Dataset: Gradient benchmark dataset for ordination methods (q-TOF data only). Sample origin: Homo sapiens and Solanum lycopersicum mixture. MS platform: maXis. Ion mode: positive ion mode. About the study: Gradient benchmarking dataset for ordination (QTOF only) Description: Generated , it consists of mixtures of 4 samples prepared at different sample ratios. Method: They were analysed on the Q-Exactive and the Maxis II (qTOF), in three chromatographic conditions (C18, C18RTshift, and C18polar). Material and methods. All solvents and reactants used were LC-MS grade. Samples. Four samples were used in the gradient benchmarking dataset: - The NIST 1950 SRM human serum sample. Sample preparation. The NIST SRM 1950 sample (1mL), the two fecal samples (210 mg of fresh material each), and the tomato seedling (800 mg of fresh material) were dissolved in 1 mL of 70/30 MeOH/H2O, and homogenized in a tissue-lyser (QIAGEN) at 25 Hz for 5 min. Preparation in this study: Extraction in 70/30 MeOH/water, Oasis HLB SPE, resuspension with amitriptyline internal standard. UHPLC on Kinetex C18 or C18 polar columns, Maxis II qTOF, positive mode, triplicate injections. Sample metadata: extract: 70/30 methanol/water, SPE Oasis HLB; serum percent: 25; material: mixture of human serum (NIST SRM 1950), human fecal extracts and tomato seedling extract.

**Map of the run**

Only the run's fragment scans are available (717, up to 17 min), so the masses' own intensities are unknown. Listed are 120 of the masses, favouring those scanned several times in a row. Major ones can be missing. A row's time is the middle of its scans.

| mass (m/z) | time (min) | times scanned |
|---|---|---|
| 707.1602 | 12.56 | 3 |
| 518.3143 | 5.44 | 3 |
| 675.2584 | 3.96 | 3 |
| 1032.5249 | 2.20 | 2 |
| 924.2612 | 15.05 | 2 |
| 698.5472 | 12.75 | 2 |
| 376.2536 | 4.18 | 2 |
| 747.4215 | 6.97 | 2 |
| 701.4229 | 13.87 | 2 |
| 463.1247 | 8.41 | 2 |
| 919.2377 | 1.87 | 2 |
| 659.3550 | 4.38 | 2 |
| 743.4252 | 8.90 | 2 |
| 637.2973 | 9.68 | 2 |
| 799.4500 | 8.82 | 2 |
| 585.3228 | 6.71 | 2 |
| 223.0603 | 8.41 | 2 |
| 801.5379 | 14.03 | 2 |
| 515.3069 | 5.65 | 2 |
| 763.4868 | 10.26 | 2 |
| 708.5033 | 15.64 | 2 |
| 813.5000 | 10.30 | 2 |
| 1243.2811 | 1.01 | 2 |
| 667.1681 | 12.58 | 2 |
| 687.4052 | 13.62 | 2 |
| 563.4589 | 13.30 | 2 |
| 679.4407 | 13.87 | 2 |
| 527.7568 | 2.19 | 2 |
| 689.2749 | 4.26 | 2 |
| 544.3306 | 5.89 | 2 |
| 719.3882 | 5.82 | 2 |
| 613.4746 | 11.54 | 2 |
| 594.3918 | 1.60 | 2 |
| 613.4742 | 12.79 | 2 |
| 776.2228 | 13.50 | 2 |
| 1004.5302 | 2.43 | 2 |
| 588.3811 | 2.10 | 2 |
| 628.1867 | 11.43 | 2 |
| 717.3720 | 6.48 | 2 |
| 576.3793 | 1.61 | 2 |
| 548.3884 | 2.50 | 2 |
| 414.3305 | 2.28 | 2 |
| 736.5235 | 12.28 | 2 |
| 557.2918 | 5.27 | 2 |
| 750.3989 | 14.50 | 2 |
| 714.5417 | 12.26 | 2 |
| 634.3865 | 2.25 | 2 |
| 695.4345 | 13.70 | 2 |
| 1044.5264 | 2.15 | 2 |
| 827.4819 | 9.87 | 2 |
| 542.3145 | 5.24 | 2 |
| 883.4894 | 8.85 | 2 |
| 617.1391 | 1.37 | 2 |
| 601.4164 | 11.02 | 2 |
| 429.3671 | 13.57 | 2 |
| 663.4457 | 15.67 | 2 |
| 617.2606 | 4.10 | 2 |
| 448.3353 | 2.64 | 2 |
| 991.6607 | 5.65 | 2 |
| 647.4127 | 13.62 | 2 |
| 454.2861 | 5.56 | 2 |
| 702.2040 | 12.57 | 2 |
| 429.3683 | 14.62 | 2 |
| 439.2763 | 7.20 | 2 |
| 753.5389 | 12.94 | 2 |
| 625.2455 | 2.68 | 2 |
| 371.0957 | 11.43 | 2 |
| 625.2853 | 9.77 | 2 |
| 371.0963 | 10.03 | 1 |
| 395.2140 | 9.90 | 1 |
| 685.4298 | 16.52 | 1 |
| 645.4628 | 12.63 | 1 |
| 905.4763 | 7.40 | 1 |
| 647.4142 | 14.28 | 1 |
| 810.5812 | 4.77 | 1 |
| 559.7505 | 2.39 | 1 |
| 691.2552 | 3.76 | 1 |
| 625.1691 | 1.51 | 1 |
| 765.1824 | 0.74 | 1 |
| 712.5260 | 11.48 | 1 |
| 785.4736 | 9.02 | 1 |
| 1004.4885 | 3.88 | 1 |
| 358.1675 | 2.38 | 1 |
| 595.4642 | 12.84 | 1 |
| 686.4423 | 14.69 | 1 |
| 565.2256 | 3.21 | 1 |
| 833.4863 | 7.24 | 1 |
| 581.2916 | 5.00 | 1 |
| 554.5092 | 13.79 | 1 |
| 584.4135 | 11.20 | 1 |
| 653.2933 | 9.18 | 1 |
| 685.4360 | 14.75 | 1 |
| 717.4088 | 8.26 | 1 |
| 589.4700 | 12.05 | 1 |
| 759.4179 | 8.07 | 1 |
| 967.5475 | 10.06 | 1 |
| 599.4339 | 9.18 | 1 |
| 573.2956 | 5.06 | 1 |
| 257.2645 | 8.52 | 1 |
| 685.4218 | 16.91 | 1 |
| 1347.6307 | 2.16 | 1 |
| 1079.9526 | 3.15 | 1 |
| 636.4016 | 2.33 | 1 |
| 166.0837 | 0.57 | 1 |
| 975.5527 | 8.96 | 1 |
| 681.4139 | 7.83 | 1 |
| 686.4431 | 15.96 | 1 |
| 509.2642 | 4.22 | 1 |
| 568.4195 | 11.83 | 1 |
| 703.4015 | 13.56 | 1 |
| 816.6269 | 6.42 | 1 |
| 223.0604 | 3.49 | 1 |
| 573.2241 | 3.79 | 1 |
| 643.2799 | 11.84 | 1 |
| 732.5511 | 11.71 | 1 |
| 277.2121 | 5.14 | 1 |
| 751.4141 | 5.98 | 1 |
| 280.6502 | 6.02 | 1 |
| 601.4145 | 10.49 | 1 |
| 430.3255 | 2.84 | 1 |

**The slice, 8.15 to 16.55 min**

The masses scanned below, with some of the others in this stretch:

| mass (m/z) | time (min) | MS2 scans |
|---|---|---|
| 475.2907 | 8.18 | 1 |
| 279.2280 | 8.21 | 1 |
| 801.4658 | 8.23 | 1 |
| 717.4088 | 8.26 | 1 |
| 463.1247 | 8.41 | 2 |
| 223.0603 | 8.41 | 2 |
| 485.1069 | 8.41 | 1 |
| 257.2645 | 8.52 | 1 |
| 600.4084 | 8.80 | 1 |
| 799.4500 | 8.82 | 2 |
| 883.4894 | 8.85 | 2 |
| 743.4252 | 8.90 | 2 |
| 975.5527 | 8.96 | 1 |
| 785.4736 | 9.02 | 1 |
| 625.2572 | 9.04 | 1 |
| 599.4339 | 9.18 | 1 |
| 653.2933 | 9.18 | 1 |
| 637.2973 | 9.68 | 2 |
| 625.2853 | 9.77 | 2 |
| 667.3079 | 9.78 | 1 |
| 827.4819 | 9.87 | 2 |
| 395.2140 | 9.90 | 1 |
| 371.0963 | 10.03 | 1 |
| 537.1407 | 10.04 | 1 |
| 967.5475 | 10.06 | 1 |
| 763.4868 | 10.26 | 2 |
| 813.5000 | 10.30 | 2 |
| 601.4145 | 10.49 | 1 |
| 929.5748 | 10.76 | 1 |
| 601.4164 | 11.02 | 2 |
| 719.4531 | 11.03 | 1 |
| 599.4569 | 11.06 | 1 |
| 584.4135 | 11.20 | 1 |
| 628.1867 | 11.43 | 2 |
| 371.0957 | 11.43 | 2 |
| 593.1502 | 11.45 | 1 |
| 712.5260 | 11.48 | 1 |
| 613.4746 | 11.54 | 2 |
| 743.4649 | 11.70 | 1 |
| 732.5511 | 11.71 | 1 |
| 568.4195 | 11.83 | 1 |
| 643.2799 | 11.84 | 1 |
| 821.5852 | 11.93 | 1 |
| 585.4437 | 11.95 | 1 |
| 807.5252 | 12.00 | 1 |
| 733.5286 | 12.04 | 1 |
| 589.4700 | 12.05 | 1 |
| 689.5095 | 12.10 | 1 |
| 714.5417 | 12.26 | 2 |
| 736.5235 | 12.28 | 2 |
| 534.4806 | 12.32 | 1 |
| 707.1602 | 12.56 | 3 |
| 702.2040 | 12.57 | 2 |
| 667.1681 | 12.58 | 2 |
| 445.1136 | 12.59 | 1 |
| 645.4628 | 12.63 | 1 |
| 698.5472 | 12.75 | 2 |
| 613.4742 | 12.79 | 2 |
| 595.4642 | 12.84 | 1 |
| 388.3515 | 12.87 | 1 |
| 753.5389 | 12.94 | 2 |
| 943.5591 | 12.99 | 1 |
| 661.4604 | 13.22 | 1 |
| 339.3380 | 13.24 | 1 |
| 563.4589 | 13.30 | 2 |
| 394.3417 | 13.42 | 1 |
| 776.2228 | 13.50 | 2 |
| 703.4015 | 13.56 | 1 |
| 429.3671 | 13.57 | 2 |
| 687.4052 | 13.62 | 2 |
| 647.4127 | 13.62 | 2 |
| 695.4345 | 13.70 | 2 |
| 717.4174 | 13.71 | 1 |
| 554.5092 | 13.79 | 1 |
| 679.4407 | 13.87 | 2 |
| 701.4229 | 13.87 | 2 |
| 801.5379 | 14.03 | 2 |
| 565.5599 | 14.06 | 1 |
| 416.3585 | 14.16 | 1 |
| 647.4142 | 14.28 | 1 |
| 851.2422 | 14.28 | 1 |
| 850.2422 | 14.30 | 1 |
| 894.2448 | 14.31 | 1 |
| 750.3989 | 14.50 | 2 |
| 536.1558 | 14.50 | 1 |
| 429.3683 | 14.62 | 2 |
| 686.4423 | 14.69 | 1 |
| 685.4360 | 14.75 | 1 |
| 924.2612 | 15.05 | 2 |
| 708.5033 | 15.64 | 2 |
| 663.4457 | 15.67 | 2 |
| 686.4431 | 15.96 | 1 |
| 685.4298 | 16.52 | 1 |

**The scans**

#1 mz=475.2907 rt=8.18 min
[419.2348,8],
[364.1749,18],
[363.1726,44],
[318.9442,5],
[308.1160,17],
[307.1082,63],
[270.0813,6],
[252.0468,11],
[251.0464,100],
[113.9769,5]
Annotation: Tentatively bis(2,4-ditert-butylphenyl) hydrogen phosphate, CC(C)(C)c1ccc(OP(=O)(O)Oc2ccc(C(C)(C)C)cc2C(C)(C)C)c(C(C)(C)C)c1 (C28H43O4P, [M+H]+). Class: Organic phosphoric acids and derivatives.
Fragment ions: 307.1082 C16H20O4P+; 363.1726 C20H28O4P+; 419.2348 C24H36O4P+ loss of C4H8
Possible structures for C28H43O4P [M+H]+ (probability): bis(2,4-ditert-butylphenyl) hydrogen phosphate, CC(C)(C)c1ccc(OP(=O)(O)Oc2ccc(C(C)(C)C)cc2C(C)(C)C)c(C(C)(C)C)c1 (56%); none of these (44%)

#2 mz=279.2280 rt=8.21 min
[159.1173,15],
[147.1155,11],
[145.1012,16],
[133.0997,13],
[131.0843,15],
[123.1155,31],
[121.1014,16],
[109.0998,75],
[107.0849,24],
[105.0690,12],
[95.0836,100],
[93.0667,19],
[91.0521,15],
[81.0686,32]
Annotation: Probably FA 18:3, C18H30O2, as [M+H]+.
Fragment ions: 81.0686 C6H9+; 95.0836 C7H11+; 105.0690 C8H9+; 107.0849 C8H11+; 109.0998 C8H13+; 121.1014 C9H13+; 123.1155 C9H15+; 131.0843 C10H11+; 133.0997 C10H13+; 145.1012 C11H13+; 147.1155 C11H15+

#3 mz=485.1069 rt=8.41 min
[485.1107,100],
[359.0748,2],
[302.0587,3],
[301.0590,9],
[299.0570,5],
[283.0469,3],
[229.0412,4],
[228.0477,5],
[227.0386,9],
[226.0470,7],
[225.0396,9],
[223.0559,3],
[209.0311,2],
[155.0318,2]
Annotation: Ion formula probably C23H21F3N2NaO3S+. This ion alone may not settle the call.

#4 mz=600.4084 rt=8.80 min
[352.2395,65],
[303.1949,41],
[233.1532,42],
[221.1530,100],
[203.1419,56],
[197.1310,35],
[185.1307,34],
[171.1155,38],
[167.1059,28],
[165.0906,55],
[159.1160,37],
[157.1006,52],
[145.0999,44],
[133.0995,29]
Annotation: Tentatively the lipid LPC 24:4 (C32H58NO7P, [M+H]+). This scan alone may not settle the call.
Fragment ions: 133.0995 C10H13+; 145.0999 C11H13+; 157.1006 C12H13+; 159.1160 C12H15+; 165.0906 C10H13O2+; 167.1059 C10H15O2+; 171.1155 C13H15+; 185.1307 C14H17+; 203.1419 C14H19O+; 221.1530 C14H21O2+; 233.1532 C15H21O2+; 303.1949 C19H27O3+

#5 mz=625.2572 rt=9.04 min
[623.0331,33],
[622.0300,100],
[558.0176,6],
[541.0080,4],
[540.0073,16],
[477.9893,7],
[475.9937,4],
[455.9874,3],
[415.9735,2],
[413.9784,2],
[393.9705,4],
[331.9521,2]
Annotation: Ion formula probably C36H37N2O8+. Much of the strong signal is not assigned to this ion.

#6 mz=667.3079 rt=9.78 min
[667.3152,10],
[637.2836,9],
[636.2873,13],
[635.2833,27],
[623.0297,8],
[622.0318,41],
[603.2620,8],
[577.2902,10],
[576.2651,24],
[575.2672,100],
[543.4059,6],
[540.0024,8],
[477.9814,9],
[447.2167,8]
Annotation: Likely formula C38H42N4O7 ([M+H]+, ion C38H43N4O7+). This scan alone may not settle the call.
Fragment ions: 575.2672 C35H35N4O4+ loss of C3H8O3; 576.2651 C32H38N3O7+ loss of C6H5N; 603.2620 C36H35N4O5+; 635.2833 C37H39N4O6+ loss of CH4O; 667.3152 precursor

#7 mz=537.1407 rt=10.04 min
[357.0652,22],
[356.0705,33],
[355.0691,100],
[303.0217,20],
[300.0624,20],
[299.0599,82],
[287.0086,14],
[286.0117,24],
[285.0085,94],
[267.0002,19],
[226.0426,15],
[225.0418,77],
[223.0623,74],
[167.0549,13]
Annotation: Reads as siloxane background ion.

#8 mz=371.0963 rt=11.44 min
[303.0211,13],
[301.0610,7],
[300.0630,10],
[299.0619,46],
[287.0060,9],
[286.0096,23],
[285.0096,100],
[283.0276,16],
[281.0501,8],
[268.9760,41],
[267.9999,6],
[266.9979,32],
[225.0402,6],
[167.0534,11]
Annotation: Reads as siloxane background ion.

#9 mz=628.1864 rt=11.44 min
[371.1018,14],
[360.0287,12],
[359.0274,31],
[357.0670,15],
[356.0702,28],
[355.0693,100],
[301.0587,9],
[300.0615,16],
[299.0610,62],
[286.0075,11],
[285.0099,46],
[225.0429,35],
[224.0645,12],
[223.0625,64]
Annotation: Reads as siloxane background ion.

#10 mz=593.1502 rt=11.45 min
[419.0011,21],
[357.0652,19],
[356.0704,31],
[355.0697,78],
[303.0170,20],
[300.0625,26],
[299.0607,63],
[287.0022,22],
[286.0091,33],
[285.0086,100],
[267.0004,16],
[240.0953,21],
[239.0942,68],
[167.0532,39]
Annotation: Reads as siloxane background ion.

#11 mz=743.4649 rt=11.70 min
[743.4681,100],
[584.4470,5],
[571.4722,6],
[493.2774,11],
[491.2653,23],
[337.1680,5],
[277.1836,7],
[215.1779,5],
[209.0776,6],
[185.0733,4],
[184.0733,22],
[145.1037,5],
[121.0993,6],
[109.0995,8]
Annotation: Ion formula probably C38H68N2O10P+. This scan alone may not settle the call.
Fragment ions: 109.0995 C8H13+; 121.0993 C9H13+; 184.0733 C5H15NO4P+; 209.0776 C6H13N2O6+; 215.1779 C16H23+; 743.4681 precursor

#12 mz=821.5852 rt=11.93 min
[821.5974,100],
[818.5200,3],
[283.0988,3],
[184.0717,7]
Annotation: Ion formula probably C46H82N2O8P+.
Fragment ions: 184.0717 C5H15NO4P+

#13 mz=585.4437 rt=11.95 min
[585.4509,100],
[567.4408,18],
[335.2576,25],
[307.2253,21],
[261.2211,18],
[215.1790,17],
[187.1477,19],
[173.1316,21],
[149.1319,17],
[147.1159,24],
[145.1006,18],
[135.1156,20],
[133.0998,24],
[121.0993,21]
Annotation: Ion formula probably C37H61O5+.
Fragment ions: 121.0993 C9H13+; 133.0998 C10H13+; 135.1156 C10H15+; 145.1006 C11H13+; 147.1159 C11H15+; 149.1319 C11H17+; 173.1316 C13H17+; 187.1477 C14H19+; 215.1790 C16H23+; 261.2211 C18H29O+; 307.2253 C19H31O3+; 335.2576 C21H35O3+; 567.4408 C37H59O4+ loss of H2O; 585.4509 precursor

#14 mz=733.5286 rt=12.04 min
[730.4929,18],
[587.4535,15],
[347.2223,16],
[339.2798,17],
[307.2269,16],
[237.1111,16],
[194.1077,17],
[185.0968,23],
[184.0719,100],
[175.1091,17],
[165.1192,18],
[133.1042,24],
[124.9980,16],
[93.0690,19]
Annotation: Tentatively the lipid SM 37:7;O2 (C42H73N2O6P, [M+H]+).
Fragment ions: 93.0690 C7H9+; 175.1091 C7H15N2O3+; 184.0719 C5H15NO4P+; 185.0968 C13H13O+

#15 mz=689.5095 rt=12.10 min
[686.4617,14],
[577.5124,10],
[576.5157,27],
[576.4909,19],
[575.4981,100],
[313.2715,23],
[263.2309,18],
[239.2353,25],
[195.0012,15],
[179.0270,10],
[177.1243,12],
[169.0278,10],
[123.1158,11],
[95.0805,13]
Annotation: Likely formula C38H73O8P ([M+H]+, ion C38H74O8P+).
Fragment ions: 123.1158 C9H15+; 239.2353 C16H31O+; 313.2715 C19H37O3+

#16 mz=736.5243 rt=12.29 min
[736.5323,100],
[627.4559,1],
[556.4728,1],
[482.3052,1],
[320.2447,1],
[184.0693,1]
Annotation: Tentatively the lipid PC O-34:6 (C42H74NO7P, [M+H]+). This scan alone may not settle the call.
Fragment ions: 556.4728 C36H62NO3+; 736.5323 precursor

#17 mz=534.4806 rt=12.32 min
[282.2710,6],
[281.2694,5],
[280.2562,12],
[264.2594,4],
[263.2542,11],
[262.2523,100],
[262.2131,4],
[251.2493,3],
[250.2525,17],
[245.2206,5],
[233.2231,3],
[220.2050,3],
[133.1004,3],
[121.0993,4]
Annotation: Ion formula probably C32H65NNaO3+. This ion alone may not settle the call.

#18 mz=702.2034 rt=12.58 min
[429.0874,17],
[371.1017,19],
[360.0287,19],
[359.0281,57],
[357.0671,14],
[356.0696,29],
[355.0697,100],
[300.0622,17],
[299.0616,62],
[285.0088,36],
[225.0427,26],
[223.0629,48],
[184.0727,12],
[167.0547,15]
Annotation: Reads as siloxane background ion.

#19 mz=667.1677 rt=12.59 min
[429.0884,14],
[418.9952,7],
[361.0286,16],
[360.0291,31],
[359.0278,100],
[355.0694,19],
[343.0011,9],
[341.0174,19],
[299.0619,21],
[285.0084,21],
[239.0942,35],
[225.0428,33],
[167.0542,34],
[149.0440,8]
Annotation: Reads as siloxane background ion.

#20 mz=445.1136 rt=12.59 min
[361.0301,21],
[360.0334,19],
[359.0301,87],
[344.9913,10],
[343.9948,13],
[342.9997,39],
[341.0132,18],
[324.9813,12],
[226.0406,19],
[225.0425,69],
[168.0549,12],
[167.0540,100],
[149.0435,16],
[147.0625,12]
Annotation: Reads as siloxane background ion.

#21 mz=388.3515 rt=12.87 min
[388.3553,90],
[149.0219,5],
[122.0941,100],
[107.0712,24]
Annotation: Ion formula probably C24H47NNaO+. This ion alone may not settle the call.
Fragment ions: 122.0941 C6H13NNa+; 388.3553 precursor

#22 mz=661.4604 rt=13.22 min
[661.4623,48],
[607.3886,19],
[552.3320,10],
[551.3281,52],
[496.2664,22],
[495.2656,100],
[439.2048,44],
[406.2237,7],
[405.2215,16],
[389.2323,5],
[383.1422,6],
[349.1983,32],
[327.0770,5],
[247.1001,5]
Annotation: Ion formula probably C37H66NaO8+. Much of the strong signal is not assigned to this ion.

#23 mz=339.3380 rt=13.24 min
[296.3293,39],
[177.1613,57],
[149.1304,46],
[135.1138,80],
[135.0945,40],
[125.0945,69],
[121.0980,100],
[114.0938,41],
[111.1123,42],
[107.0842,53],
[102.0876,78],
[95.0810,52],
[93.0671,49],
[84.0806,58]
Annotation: Likely formula C21H42N2O ([M+H]+, ion C21H43N2O+). Much of the strong signal is not assigned to this ion.

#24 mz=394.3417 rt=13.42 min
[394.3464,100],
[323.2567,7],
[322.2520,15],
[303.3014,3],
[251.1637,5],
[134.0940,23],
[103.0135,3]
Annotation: Likely formula C28H43N ([M+H]+, ion C28H44N+).

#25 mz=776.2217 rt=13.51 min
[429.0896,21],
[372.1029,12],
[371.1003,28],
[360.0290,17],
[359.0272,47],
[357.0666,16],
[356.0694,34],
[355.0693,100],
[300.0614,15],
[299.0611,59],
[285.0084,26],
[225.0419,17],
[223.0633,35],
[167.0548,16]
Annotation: Reads as siloxane background ion.

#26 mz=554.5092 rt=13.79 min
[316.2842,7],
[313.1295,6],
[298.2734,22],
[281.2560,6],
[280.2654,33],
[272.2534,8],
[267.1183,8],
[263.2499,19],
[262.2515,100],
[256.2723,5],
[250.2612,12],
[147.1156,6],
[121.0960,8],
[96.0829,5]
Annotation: Tentatively the lipid Cer 34:1;O3 (C34H67NO4, [M+H]+). This scan alone may not settle the call.
Fragment ions: 147.1156 C11H15+; 262.2515 C18H32N+; 280.2654 C18H34NO+; 298.2734 C18H36NO2+; 316.2842 C18H38NO3+

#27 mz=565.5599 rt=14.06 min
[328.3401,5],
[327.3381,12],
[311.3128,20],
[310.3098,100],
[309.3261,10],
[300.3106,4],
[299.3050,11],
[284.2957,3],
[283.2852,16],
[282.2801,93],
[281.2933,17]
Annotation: Tentatively N-[2-(hexadecanoylamino)ethyl]octadecanamide, CCCCCCCCCCCCCCCCCC(=O)NCCNC(=O)CCCCCCCCCCCCCCC or a related isomer (C36H72N2O2, [M+H]+). Class: Fatty Acyls.
Fragment ions: 281.2933 C18H37N2+; 282.2801 C18H36NO+; 299.3050 C18H39N2O+; 309.3261 C20H41N2+; 310.3098 C20H40NO+; 327.3381 C20H43N2O+
Possible structures for C36H72N2O2 [M+H]+ (probability): N-[2-(hexadecanoylamino)ethyl]octadecanamide, CCCCCCCCCCCCCCCCCC(=O)NCCNC(=O)CCCCCCCCCCCCCCC (43%); none of these (57%)

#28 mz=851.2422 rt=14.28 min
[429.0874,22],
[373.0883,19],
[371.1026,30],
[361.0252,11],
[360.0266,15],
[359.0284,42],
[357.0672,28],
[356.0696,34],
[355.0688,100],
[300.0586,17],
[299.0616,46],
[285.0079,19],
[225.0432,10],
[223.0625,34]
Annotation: Reads as siloxane background ion.

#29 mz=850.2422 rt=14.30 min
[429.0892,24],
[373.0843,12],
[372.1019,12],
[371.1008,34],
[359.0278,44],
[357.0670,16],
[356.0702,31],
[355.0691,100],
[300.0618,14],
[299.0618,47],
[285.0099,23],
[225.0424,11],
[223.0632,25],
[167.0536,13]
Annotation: Reads as siloxane background ion.

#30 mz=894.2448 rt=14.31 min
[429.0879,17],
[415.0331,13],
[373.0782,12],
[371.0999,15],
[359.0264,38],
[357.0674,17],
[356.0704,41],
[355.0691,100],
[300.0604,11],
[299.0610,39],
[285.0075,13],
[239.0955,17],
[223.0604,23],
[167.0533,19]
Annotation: Reads as siloxane background ion.

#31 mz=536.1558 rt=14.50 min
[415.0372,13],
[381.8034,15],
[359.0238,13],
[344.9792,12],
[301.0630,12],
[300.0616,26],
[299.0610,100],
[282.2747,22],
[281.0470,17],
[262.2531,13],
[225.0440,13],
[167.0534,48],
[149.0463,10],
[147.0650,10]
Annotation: Reads as siloxane background ion. This scan alone may not settle the call.

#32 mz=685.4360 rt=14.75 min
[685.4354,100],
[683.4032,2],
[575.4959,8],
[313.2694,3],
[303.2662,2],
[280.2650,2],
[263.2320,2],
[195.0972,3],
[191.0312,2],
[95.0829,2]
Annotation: Ion formula probably C42H63NaO4P+. This ion alone may not settle the call.

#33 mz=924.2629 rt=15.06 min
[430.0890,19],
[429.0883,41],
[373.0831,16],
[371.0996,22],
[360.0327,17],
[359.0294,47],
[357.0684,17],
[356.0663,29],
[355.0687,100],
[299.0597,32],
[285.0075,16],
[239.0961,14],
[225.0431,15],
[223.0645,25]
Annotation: Reads as siloxane background ion.

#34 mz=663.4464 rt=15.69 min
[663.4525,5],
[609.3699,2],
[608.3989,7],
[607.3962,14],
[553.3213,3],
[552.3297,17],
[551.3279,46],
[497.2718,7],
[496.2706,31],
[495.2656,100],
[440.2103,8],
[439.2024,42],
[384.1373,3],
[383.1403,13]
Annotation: [M+H]+ of C42H63O4P, probably Tris(2,4-di-tert-butylphenyl)phosphate, CC(C)(C)c1ccc(OP(=O)(Oc2ccc(C(C)(C)C)cc2C(C)(C)C)Oc2ccc(C(C)(C)C)cc2C(C)(C)C)c(C(C)(C)C)c1. Class: Organic phosphoric acids and derivatives.
Fragment ions: 383.1403 C22H24O4P+; 439.2024 C26H32O4P+; 495.2656 C30H40O4P+; 551.3279 C34H48O4P+; 607.3962 C38H56O4P+ loss of C4H8; 663.4525 precursor
Possible structures for C42H63O4P [M+H]+ (probability): Tris(2,4-di-tert-butylphenyl)phosphate, CC(C)(C)c1ccc(OP(=O)(Oc2ccc(C(C)(C)C)cc2C(C)(C)C)Oc2ccc(C(C)(C)C)cc2C(C)(C)C)c(C(C)(C)C)c1 (84%); none of these (16%)

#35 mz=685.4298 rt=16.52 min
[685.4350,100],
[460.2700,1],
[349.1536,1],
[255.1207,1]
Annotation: Ion formula probably C42H63NaO4P+. This ion alone may not settle the call.

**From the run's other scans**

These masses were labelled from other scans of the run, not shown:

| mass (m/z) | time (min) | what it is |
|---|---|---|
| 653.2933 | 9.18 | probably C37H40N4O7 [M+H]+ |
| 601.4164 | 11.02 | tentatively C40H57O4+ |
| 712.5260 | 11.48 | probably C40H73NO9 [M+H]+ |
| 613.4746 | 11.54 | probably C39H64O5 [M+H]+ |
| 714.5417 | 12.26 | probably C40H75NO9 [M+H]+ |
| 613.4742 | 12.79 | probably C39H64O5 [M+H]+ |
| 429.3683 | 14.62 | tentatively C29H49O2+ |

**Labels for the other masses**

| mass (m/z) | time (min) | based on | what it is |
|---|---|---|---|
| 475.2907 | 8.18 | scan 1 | tentatively bis(2,4-ditert-butylphenyl) hydrogen phosphate, C28H43O4P [M+H]+, usually a lab contaminant |
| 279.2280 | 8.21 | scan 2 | likely FA 18:3, C18H30O2 [M+H]+ |
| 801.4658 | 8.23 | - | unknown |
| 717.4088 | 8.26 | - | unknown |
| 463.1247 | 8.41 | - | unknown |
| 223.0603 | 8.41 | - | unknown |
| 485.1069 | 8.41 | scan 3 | tentatively C23H21F3N2NaO3S+ |
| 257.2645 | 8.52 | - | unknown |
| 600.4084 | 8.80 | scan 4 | tentatively LPC 24:4, C32H58NO7P [M+H]+ |
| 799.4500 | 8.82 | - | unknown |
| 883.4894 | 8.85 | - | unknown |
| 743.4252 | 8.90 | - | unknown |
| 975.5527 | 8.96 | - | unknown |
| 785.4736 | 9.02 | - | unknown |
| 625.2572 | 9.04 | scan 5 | tentatively C36H37N2O8+ (the spectrum may be mixed) |
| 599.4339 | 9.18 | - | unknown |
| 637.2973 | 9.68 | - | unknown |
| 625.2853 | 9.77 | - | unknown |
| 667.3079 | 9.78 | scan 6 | probably C38H42N4O7 [M+H]+ |
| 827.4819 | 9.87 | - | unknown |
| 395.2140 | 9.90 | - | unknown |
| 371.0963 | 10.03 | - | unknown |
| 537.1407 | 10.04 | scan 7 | probably a siloxane background ion |
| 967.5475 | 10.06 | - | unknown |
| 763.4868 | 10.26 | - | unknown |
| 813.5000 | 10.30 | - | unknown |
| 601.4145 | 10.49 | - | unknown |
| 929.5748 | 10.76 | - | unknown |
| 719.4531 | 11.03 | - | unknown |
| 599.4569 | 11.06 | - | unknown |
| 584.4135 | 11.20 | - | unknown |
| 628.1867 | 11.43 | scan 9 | probably a siloxane background ion |
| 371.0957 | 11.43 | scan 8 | probably a siloxane background ion |
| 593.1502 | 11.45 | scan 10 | probably a siloxane background ion |
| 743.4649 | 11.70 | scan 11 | tentatively C38H68N2O10P+ |
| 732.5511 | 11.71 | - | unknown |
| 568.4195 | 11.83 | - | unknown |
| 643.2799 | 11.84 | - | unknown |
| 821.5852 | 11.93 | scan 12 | tentatively C46H82N2O8P+ |
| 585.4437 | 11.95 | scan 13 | tentatively C37H61O5+ |
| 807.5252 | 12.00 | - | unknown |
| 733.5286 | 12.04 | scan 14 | tentatively SM 37:7;O2, C42H73N2O6P [M+H]+ |
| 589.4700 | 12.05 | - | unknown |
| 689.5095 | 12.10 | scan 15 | probably C38H73O8P [M+H]+ |
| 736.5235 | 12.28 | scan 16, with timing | tentatively PC O-34:6, C42H74NO7P [M+H]+, though it may just be [M+Na]+ of the molecule that gives 714.5417 (C40H75NO9) |
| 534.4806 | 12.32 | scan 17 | tentatively C32H65NNaO3+ |
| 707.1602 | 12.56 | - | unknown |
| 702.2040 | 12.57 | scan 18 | probably a siloxane background ion |
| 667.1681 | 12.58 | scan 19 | probably a siloxane background ion |
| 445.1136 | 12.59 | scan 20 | probably a siloxane background ion |
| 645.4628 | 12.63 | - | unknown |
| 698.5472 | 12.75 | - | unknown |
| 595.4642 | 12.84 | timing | probably [M+H-H2O]+ of the molecule that gives 613.4742 (C39H64O5) |
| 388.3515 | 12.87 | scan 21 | tentatively C24H47NNaO+ |
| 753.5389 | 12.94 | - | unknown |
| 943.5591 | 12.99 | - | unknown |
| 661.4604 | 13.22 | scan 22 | tentatively C37H66NaO8+ (the spectrum may be mixed) |
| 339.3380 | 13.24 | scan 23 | probably C21H42N2O [M+H]+ (the spectrum may be mixed) |
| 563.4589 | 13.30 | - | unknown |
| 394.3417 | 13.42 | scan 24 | probably C28H43N [M+H]+ |
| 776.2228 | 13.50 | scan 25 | probably a siloxane background ion |
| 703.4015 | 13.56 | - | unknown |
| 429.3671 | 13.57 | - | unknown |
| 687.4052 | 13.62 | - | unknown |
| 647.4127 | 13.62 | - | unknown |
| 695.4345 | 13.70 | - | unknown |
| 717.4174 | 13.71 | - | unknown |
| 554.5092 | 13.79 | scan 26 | tentatively Cer 34:1;O3, C34H67NO4 [M+H]+ |
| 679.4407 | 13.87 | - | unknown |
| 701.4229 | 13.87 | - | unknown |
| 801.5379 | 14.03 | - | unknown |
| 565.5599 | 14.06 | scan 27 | tentatively N-[2-(hexadecanoylamino)ethyl]octadecanamide or an isomer, C36H72N2O2 [M+H]+, usually a lab contaminant |
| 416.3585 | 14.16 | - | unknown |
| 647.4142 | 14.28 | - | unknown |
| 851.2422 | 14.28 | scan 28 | probably a siloxane background ion |
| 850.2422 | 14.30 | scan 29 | probably a siloxane background ion |
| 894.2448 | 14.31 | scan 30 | probably a siloxane background ion |
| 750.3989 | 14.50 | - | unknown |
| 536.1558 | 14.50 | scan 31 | probably a siloxane background ion |
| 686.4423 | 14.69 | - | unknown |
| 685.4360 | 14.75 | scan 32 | tentatively C42H63NaO4P+ |
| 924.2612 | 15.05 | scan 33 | probably a siloxane background ion |
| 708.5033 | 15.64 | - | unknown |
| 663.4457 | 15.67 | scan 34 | likely Tris(2,4-di-tert-butylphenyl)phosphate, C42H63O4P [M+H]+, usually a lab contaminant |
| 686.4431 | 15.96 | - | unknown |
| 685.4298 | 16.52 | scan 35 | tentatively C42H63NaO4P+ |

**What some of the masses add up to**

- At 12.79 min, 2 masses probably come from one molecule, C39H64O5: 613.4742 [M+H]+ and 595.4642 [M+H-H2O]+.